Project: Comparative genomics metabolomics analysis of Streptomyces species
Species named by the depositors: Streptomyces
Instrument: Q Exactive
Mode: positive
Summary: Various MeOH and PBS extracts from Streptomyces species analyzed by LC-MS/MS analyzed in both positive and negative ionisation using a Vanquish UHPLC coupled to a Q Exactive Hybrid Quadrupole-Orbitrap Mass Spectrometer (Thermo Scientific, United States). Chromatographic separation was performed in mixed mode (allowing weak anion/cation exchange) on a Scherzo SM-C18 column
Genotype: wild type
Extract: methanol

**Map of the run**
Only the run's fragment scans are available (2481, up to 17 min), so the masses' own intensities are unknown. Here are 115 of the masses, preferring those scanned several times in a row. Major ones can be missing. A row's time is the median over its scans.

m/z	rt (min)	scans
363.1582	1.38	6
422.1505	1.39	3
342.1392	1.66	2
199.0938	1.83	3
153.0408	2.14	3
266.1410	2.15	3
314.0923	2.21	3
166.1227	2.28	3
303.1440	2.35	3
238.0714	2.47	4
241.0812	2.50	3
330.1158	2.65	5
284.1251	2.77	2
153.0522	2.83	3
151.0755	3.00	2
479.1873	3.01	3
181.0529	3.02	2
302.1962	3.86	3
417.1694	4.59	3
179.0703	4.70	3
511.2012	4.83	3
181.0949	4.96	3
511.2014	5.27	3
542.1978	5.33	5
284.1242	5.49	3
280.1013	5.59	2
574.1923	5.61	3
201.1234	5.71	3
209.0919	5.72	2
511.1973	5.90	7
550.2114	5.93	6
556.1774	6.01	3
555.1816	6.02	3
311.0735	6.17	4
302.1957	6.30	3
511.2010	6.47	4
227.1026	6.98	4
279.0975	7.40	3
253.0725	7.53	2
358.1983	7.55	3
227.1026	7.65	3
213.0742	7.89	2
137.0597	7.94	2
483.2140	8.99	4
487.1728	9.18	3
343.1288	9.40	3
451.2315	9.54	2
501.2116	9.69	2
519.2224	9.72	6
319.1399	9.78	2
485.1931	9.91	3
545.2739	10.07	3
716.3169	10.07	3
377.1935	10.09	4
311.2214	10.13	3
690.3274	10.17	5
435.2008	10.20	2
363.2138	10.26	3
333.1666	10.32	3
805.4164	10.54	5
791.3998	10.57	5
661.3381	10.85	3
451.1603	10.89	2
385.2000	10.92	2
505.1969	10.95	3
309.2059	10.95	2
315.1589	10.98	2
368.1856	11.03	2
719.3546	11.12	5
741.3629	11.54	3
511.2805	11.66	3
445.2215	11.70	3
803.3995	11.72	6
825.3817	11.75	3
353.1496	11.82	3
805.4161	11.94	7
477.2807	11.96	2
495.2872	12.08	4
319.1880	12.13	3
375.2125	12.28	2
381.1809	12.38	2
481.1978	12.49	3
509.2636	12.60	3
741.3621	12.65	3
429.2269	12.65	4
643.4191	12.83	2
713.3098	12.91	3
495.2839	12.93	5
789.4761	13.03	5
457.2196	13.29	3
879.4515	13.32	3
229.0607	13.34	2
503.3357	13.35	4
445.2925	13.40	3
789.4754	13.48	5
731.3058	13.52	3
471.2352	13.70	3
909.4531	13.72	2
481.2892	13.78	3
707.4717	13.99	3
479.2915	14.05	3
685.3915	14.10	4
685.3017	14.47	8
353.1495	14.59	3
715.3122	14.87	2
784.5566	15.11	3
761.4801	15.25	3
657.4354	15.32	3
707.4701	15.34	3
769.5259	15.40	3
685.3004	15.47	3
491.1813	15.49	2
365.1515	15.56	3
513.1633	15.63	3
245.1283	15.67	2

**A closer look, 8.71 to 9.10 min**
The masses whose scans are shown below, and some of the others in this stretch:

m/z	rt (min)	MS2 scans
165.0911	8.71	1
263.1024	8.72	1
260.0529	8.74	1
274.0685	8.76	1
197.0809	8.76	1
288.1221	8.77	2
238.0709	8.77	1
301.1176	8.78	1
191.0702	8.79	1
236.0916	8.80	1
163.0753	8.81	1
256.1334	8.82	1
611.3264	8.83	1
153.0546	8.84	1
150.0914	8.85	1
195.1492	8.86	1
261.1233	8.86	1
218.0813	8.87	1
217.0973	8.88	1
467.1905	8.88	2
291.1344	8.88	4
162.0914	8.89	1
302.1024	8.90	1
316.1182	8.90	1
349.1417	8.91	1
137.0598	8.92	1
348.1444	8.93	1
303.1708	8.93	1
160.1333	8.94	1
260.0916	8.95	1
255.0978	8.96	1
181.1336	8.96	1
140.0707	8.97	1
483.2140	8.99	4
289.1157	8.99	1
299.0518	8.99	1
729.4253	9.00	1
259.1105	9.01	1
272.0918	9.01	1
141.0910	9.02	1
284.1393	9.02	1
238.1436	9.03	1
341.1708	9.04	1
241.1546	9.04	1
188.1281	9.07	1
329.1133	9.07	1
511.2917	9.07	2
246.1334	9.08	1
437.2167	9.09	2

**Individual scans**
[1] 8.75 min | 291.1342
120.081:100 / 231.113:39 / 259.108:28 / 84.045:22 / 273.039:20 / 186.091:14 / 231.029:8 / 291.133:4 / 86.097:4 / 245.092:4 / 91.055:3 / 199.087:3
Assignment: [M+H]+ of C15H18N2O4; a weak lead is COC(=O)CCC1NC(=O)C(Cc2ccccc2)NC1=O or something close to it. Likely class: Carboxylic acids and derivatives.
Peak assignments: 84.045 = C4H6NO+; 86.097 = C5H12N+; 120.081 = C8H10N+; 186.091 = C12H12NO+; 231.113 = C13H15N2O2+ (C2H4O2 lost); 259.108 = C14H15N2O3+ (CH4O lost); 291.133 = precursor

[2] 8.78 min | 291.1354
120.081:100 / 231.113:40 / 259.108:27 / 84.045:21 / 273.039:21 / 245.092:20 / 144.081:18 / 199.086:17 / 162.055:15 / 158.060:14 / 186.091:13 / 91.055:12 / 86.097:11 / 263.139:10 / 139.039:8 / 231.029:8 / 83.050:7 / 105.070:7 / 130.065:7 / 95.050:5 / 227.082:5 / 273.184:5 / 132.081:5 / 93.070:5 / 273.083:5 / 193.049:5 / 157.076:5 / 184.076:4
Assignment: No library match. No formula scored well. Small ions: 158.060 C10H8NO+, 144.081 C10H10N+, 139.039 C7H7O3+, 130.065 C9H8N+, 120.081 C8H10N+, 105.070 C8H9+, 95.050 C6H7O+, 91.055 C7H7+, 86.097 C5H12N+, 84.045 C4H6NO+, 83.050 C5H7O+.

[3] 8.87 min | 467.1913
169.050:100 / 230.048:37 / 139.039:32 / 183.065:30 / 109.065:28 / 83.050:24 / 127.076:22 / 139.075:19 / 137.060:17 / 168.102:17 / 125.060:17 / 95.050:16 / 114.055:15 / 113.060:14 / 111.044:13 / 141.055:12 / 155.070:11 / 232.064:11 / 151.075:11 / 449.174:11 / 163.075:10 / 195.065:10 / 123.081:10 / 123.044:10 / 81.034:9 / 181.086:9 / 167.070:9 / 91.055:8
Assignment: Ion formula probably C23H31O10+.
Peak assignments: 81.034 = C5H5O+; 83.050 = C5H7O+; 91.055 = C7H7+; 95.050 = C6H7O+; 109.065 = C7H9O+; 111.044 = C6H7O2+; 113.060 = C6H9O2+; 123.044 = C7H7O2+; 123.081 = C8H11O+; 125.060 = C7H9O2+; 127.076 = C7H11O2+; 137.060 = C8H9O2+; 139.039 = C7H7O3+; 139.075 = C8H11O2+; 141.055 = C7H9O3+; 151.075 = C9H11O2+; 155.070 = C8H11O3+; 163.075 = C10H11O2+; 167.070 = C9H11O3+; 169.050 = C8H9O4+; 181.086 = C10H13O3+; 183.065 = C9H11O4+; 195.065 = C10H11O4+

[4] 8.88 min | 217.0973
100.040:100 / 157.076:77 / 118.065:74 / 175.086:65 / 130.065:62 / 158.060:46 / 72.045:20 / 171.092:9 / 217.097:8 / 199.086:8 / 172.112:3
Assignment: The ion is C12H13N2O2+.
Peak assignments: 72.045 = C3H6NO+; 100.040 = C4H6NO2+; 118.065 = C8H8N+ (C4H5NO2 lost); 130.065 = C9H8N+ (C3H5NO2 lost); 157.076 = C10H9N2+ (C2H4O2 lost); 158.060 = C10H8NO+ (C2H5NO lost); 171.092 = C11H11N2+ (CH2O2 lost); 175.086 = C10H11N2O+ (C2H2O lost); 199.086 = C12H11N2O+ (H2O lost); 217.097 = precursor

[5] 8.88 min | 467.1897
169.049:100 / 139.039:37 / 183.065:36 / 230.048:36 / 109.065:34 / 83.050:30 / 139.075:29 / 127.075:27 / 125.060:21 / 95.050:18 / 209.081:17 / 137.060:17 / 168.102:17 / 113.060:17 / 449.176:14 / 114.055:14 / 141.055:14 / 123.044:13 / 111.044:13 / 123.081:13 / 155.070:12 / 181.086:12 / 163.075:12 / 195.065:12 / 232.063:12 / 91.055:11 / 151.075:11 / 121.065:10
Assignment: Ion formula probably C23H31O10+.
Peak assignments: 83.050 = C5H7O+; 91.055 = C7H7+; 95.050 = C6H7O+; 109.065 = C7H9O+; 111.044 = C6H7O2+; 113.060 = C6H9O2+; 121.065 = C8H9O+; 123.044 = C7H7O2+; 123.081 = C8H11O+; 125.060 = C7H9O2+; 127.075 = C7H11O2+; 137.060 = C8H9O2+; 139.039 = C7H7O3+; 139.075 = C8H11O2+; 141.055 = C7H9O3+; 151.075 = C9H11O2+; 155.070 = C8H11O3+; 163.075 = C10H11O2+; 169.049 = C8H9O4+; 181.086 = C10H13O3+; 183.065 = C9H11O4+; 195.065 = C10H11O4+; 209.081 = C11H13O4+

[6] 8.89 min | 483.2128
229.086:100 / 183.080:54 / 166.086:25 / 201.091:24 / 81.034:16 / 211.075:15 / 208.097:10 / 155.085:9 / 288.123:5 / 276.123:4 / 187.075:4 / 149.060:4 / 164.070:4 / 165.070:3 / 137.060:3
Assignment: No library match. Candidate ion formulas, none certain: C26H31N2O7+ 0.83. The first would be C26H30N2O7 as [M+H]+. Under C26H31N2O7+: fragment formulas: 288.123 C16H18NO4+, 276.123 C15H18NO4+, 229.086 C14H13O3+, 211.075 C14H11O2+, 208.097 C11H14NO3+, 201.091 C13H13O2+, 183.080 C13H11O+, 166.086 C9H12NO2+, 155.085 C12H11+, 81.034 C5H5O+.

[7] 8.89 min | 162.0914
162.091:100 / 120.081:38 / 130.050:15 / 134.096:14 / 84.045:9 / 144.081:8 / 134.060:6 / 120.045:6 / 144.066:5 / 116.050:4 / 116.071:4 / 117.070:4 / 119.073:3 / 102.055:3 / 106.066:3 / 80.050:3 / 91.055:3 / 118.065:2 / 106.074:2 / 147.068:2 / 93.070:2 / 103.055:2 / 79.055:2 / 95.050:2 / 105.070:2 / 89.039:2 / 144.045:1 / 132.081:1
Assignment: The ion is C10H12NO+.
Peak assignments: 79.055 = C6H7+ (C4H5NO lost); 80.050 = C5H6N+ (C5H6O lost); 84.045 = C4H6NO+ (C6H6 lost); 89.039 = C7H5+ (C3H7NO lost); 91.055 = C7H7+ (C3H5NO lost); 93.070 = C7H9+ (C3H3NO lost); 95.050 = C6H7O+ (C4H5N lost); 103.055 = C8H7+ (C2H5NO lost); 105.070 = C8H9+ (C2H3NO lost); 106.066 = C7H8N+ (C3H4O lost); 116.050 = C8H6N+ (C2H6O lost); 117.070 = C9H9+ (CH3NO lost); 118.065 = C8H8N+ (C2H4O lost); 120.045 = C7H6NO+ (C3H6 lost); 120.081 = C8H10N+ (C2H2O lost); 134.060 = C8H8NO+ (C2H4 lost); 134.096 = C9H12N+ (CO lost); 144.081 = C10H10N+ (H2O lost); 162.091 = precursor

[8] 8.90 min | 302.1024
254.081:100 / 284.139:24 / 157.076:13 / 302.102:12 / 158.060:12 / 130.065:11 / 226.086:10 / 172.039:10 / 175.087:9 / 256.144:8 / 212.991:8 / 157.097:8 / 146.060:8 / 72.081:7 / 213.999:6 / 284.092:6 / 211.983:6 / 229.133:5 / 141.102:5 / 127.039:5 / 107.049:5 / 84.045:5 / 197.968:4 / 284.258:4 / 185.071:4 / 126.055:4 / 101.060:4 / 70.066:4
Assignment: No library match. Candidate ion formulas, none certain: C16H16NO5+ 0.93. The first would be C16H15NO5 as [M+H]+. Under C16H16NO5+: fragment formulas: 284.092 C16H14NO4+, 254.081 C15H12NO3+, 226.086 C14H12NO2+, 172.039 C10H6NO2+, 158.060 C10H8NO+, 146.060 C9H8NO+, 130.065 C9H8N+, 127.039 C6H7O3+, 126.055 C6H8NO2+, 107.049 C7H7O+, 101.060 C5H9O2+, 84.045 C4H6NO+, 72.081 C4H10N+.

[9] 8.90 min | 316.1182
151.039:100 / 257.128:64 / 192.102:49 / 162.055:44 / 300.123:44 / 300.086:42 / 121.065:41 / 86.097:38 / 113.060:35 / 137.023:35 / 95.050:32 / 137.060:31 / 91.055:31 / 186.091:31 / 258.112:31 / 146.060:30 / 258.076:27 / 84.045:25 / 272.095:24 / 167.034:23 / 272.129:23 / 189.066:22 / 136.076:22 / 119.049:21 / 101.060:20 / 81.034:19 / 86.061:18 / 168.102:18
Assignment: Ion formula probably C17H18NO5+.
Peak assignments: 81.034 = C5H5O+; 84.045 = C4H6NO+; 86.061 = C4H8NO+; 86.097 = C5H12N+; 91.055 = C7H7+; 95.050 = C6H7O+; 101.060 = C5H9O2+; 113.060 = C6H9O2+; 119.049 = C8H7O+; 121.065 = C8H9O+; 136.076 = C8H10NO+; 137.023 = C7H5O3+; 137.060 = C8H9O2+; 146.060 = C9H8NO+; 151.039 = C8H7O3+; 162.055 = C9H8NO2+; 167.034 = C8H7O4+; 168.102 = C9H14NO2+; 186.091 = C12H12NO+; 192.102 = C11H14NO2+; 258.076 = C14H12NO4+ (C3H6O lost); 258.112 = C15H16NO3+ (C2H2O2 lost); 272.129 = C16H18NO3+ (CO2 lost); 300.086 = C16H14NO5+ (CH4 lost)

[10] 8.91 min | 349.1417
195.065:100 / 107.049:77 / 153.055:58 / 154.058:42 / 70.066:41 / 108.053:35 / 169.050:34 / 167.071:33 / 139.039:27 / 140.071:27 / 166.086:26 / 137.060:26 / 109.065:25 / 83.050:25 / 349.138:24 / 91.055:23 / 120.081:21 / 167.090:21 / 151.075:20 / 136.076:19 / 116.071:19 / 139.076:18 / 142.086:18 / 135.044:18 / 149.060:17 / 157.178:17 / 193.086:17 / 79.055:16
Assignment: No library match. Candidate ion formulas, none certain: C14H25N2O6S+ 0.08. Small ions: 169.050 C8H9O4+, 167.071 C9H11O3+, 153.055 C8H9O3+, 142.086 C7H12NO2+, 140.071 C7H10NO2+, 139.076 C8H11O2+, 139.039 C7H7O3+, 136.076 C8H10NO+, 120.081 C8H10N+, 116.071 C5H10NO2+, 109.065 C7H9O+, 107.049 C7H7O+, 91.055 C7H7+, 83.050 C5H7O+.

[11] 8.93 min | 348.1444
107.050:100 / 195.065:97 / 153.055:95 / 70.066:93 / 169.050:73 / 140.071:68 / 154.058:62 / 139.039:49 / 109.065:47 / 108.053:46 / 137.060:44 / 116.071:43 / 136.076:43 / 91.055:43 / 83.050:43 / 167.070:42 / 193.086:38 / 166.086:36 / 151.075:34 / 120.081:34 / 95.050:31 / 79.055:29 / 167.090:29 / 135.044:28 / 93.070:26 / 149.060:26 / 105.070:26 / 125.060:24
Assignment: Ion C18H22NO6+, likely [M+H]+ of C18H21NO6; structure open.
Peak assignments: 70.066 = C4H8N+; 79.055 = C6H7+; 83.050 = C5H7O+; 91.055 = C7H7+; 93.070 = C7H9+; 95.050 = C6H7O+; 105.070 = C8H9+; 107.050 = C7H7O+; 109.065 = C7H9O+; 116.071 = C5H10NO2+; 120.081 = C8H10N+; 125.060 = C7H9O2+; 135.044 = C8H7O2+; 136.076 = C8H10NO+; 137.060 = C8H9O2+; 139.039 = C7H7O3+; 140.071 = C7H10NO2+; 149.060 = C9H9O2+; 151.075 = C9H11O2+; 153.055 = C8H9O3+; 166.086 = C9H12NO2+; 167.070 = C9H11O3+; 169.050 = C8H9O4+; 193.086 = C11H13O3+; 195.065 = C10H11O4+

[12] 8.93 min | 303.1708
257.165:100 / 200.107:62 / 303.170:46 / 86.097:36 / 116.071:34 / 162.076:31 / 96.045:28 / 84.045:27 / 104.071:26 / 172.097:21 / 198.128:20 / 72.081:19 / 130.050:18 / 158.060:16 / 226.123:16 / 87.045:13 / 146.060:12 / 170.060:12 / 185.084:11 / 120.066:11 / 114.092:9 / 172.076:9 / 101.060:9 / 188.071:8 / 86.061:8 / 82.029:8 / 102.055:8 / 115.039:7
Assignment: Ion formula probably C17H23N2O3+. A better scan would help confirm this.
Peak assignments: 72.081 = C4H10N+; 82.029 = C4H4NO+; 84.045 = C4H6NO+; 86.061 = C4H8NO+; 86.097 = C5H12N+; 87.045 = C4H7O2+; 96.045 = C5H6NO+; 101.060 = C5H9O2+; 102.055 = C4H8NO2+; 104.071 = C4H10NO2+; 114.092 = C6H12NO+; 115.039 = C5H7O3+; 116.071 = C5H10NO2+; 120.066 = C4H10NO3+; 130.050 = C5H8NO3+; 146.060 = C9H8NO+; 158.060 = C10H8NO+; 170.060 = C11H8NO+; 172.076 = C11H10NO+; 172.097 = C8H14NO3+; 185.084 = C12H11NO+•; 188.071 = C11H10NO2+; 198.128 = C14H16N+; 200.107 = C13H14NO+; 226.123 = C15H16NO+ (C2H7NO2 lost); 257.165 = C16H21N2O+ (CH2O2 lost); 303.170 = precursor

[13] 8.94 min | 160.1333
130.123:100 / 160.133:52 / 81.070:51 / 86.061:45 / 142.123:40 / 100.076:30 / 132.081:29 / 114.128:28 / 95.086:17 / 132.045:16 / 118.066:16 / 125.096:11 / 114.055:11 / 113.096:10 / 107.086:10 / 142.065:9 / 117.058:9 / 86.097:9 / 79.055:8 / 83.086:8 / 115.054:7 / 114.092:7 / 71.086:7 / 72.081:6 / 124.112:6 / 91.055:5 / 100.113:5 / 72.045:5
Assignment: The ion is C8H18NO2+.
Peak assignments: 71.086 = C5H11+ (C3H7NO2 lost); 72.045 = C3H6NO+ (C5H12O lost); 72.081 = C4H10N+ (C4H8O2 lost); 79.055 = C6H7+; 81.070 = C6H9+; 83.086 = C6H11+ (C2H7NO2 lost); 86.061 = C4H8NO+ (C4H10O lost); 86.097 = C5H12N+ (C3H6O2 lost); 95.086 = C7H11+; 100.076 = C5H10NO+ (C3H8O lost); 100.113 = C6H14N+ (C2H4O2 lost); 107.086 = C8H11+ (2 H2O + NH3 lost); 113.096 = C7H13O+ (CH5NO lost); 114.092 = C6H12NO+ (C2H6O lost); 114.128 = C7H16N+ (CH2O2 lost); 124.112 = C8H14N+ (2 H2O lost); 125.096 = C8H13O+ (H2O + NH3 lost); 130.123 = C7H16NO+ (CH2O lost); 142.123 = C8H16NO+ (H2O lost); 160.133 = precursor

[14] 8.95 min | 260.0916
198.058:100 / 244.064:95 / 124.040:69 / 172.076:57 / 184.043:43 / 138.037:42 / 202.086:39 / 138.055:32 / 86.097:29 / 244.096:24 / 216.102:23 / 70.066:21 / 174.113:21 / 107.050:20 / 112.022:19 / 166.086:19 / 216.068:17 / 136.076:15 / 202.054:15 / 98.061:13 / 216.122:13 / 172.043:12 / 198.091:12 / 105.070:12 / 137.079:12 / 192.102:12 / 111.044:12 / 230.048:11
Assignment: Ion C14H14NO4+, likely [M+H]+ of C14H13NO4; structure open.

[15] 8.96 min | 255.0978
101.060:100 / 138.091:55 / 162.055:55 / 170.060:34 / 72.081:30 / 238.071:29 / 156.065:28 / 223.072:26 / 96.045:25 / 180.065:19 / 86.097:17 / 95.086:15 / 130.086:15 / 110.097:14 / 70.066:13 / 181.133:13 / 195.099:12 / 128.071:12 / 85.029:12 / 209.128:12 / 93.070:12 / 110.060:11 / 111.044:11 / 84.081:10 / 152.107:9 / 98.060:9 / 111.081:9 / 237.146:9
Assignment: Ion formula probably C11H15N2O5+.
Peak assignments: 70.066 = C4H8N+; 72.081 = C4H10N+; 84.081 = C5H10N+; 85.029 = C4H5O2+; 86.097 = C5H12N+; 93.070 = C7H9+; 95.086 = C7H11+; 96.045 = C5H6NO+; 98.060 = C5H8NO+; 101.060 = C5H9O2+; 110.060 = C6H8NO+; 110.097 = C7H12N+; 111.044 = C6H7O2+; 111.081 = C7H11O+; 128.071 = C6H10NO2+; 130.086 = C6H12NO2+; 138.091 = C8H12NO+; 152.107 = C9H14NO+; 156.065 = C7H10NO3+ (C4H5NO2 lost); 162.055 = C9H8NO2+ (C2H7NO3 lost); 180.065 = C9H10NO3+ (C2H5NO2 lost); 223.072 = C10H11N2O4+ (CH4O lost); 238.071 = C11H12NO5+ (NH3 lost)

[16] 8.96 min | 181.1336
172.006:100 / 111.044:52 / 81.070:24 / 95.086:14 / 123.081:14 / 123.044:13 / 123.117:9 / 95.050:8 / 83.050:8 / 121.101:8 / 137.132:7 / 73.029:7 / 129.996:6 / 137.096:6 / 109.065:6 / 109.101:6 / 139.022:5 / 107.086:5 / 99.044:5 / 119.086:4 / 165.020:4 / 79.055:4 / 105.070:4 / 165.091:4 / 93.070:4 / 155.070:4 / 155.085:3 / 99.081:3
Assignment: Ion C10H17N2O+, likely [M+H]+ of C10H16N2O; structure open. Some main peaks are unassigned, so the spectrum may be mixed.

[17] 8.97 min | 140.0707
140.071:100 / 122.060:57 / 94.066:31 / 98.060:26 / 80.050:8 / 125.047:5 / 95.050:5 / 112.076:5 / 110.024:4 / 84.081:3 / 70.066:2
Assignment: The ion is C7H10NO2+.
Peak assignments: 80.050 = C5H6N+ (C2H4O2 lost); 84.081 = C5H10N+ (C2O2 lost); 94.066 = C6H8N+ (CH2O2 lost); 95.050 = C6H7O+ (CH3NO lost); 98.060 = C5H8NO+ (C2H2O lost); 110.024 = C5H4NO2+ (C2H6 lost); 112.076 = C6H10NO+ (CO lost); 122.060 = C7H8NO+ (H2O lost); 140.071 = precursor

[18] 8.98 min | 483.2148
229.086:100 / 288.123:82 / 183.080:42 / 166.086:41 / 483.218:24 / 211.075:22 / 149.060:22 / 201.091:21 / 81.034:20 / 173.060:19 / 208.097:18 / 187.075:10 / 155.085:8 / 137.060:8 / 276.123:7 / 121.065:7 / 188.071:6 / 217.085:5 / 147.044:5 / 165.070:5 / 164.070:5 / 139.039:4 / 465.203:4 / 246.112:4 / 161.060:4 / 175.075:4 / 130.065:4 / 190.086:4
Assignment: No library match. No formula scored well. Small ions: 155.085 C12H11+, 121.065 C8H9O+, 81.034 C5H5O+.

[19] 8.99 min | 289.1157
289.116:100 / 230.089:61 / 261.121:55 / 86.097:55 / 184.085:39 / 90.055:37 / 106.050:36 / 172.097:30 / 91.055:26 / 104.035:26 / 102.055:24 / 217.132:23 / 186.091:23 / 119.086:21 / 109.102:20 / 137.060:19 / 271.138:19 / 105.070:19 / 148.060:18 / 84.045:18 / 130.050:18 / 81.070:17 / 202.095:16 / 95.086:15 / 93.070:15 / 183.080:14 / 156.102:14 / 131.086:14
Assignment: Ion formula probably C13H18N2NaO4+. Another ion of the same compound would help confirm this.
Peak assignments: 81.070 = C6H9+; 84.045 = C4H6NO+; 86.097 = C5H12N+; 90.055 = C3H8NO2+; 91.055 = C7H7+; 93.070 = C7H9+; 95.086 = C7H11+; 102.055 = C4H8NO2+; 104.035 = C3H6NO3+; 105.070 = C8H9+; 106.050 = C3H8NO3+; 109.102 = C8H13+; 119.086 = C9H11+; 130.050 = C5H8NO3+; 131.086 = C10H11+; 137.060 = C8H9O2+; 148.060 = C5H10NO4+; 156.102 = C8H14NO2+; 172.097 = C8H14NO3+; 184.085 = C8H12N2O3+•; 186.091 = C12H12NO+; 217.132 = C11H18N2NaO+ (C2O3 lost); 261.121 = C12H18N2NaO3+ (CO lost); 289.116 = precursor

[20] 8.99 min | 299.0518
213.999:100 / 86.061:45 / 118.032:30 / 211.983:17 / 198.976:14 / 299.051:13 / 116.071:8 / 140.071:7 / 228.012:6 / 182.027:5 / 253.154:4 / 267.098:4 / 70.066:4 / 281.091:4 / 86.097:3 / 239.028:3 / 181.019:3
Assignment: Ion C12H15N2O3S2+, likely [M+H]+ of C12H14N2O3S2; structure open.
Peak assignments: 86.061 = C4H8NO+; 116.071 = C5H10NO2+; 118.032 = C4H8NOS+; 140.071 = C7H10NO2+; 182.027 = C8H8NO2S+; 198.976 = C7H5NO2S2+•; 211.983 = C8H6NO2S2+ (C4H9NO lost); 213.999 = C8H8NO2S2+ (C4H7NO lost); 299.051 = precursor

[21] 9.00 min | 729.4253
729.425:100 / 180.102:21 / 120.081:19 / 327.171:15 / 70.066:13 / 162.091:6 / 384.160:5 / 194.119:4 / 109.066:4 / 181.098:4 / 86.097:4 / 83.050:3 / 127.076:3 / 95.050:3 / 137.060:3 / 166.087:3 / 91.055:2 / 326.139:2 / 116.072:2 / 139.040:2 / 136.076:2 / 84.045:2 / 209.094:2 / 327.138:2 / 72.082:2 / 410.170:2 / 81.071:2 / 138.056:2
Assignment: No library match. No formula scored well. Small ions: 138.056 C7H8NO2+, 137.060 C8H9O2+, 136.076 C8H10NO+, 127.076 C7H11O2+, 120.081 C8H10N+.

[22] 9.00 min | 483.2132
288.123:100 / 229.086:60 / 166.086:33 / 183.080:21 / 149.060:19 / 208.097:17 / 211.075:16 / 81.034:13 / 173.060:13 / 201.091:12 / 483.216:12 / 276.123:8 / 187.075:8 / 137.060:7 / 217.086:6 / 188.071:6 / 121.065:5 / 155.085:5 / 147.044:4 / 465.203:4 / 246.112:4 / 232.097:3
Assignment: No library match. Candidate ion formulas, none certain: C26H31N2O7+ 0.52. The first would be C26H30N2O7 as [M+H]+. Under C26H31N2O7+: fragment formulas: 288.123 C16H18NO4+, 276.123 C15H18NO4+, 229.086 C14H13O3+, 217.086 C13H13O3+, 211.075 C14H11O2+, 208.097 C11H14NO3+, 201.091 C13H13O2+, 188.071 C11H10NO2+, 187.075 C12H11O2+, 183.080 C13H11O+, 173.060 C11H9O2+, 166.086 C9H12NO2+, 155.085 C12H11+, 149.060 C9H9O2+, 147.044 C9H7O2+, 137.060 C8H9O2+, 121.065 C8H9O+, 81.034 C5H5O+.

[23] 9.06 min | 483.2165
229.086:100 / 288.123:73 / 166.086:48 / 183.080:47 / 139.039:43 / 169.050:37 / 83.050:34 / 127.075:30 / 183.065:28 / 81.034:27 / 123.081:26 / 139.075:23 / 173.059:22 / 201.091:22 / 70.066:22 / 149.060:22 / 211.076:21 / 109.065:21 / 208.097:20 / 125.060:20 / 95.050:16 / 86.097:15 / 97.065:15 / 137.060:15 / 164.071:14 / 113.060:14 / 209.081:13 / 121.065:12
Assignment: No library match. Candidate ion formulas, none certain: C23H35N2O7S+ 0.41. Small ions: 169.050 C8H9O4+, 139.039 C7H7O3+, 137.060 C8H9O2+, 127.075 C7H11O2+, 125.060 C7H9O2+, 123.081 C8H11O+, 121.065 C8H9O+, 113.060 C6H9O2+, 109.065 C7H9O+, 97.065 C6H9O+, 95.050 C6H7O+, 86.097 C5H12N+, 83.050 C5H7O+.

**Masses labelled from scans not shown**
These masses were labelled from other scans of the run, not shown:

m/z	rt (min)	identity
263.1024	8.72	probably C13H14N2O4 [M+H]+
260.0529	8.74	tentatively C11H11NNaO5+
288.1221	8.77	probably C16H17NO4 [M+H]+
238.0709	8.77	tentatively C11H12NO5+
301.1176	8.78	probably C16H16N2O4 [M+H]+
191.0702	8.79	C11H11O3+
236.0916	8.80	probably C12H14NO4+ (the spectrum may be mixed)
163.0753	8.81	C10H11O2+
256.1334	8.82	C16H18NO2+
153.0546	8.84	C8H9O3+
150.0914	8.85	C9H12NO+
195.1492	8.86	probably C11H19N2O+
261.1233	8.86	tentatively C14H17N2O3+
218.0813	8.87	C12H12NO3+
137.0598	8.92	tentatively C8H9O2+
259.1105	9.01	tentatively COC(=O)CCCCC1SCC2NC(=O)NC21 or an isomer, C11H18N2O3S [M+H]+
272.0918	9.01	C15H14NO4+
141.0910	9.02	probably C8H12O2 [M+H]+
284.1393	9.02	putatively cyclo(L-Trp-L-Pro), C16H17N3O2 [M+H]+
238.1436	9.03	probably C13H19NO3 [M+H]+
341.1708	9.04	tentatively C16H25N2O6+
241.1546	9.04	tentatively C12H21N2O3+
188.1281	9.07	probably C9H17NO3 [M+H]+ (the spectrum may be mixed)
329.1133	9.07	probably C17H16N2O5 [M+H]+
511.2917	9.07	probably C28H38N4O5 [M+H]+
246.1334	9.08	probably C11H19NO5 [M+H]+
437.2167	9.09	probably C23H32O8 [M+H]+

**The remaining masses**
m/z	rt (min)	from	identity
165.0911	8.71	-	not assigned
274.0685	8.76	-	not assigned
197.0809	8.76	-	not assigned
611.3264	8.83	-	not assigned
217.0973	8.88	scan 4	C12H13N2O2+
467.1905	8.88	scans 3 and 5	tentatively C23H31O10+
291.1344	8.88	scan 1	tentatively COC(=O)CCC1NC(=O)C(Cc2ccccc2)NC1=O or an isomer, C15H18N2O4 [M+H]+
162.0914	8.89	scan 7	C10H12NO+
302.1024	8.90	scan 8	not assigned
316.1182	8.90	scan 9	tentatively C17H18NO5+
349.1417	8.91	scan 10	not assigned
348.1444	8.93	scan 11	probably C18H21NO6 [M+H]+
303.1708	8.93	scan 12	tentatively C17H23N2O3+
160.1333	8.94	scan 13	C8H18NO2+
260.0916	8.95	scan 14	probably C14H13NO4 [M+H]+
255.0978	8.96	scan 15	tentatively C11H15N2O5+
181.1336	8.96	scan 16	probably C10H16N2O [M+H]+ (the spectrum may be mixed)
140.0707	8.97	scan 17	C7H10NO2+
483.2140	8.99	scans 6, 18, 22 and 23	not assigned
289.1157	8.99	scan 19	tentatively C13H18N2NaO4+
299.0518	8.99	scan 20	probably C12H14N2O3S2 [M+H]+
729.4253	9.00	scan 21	not assigned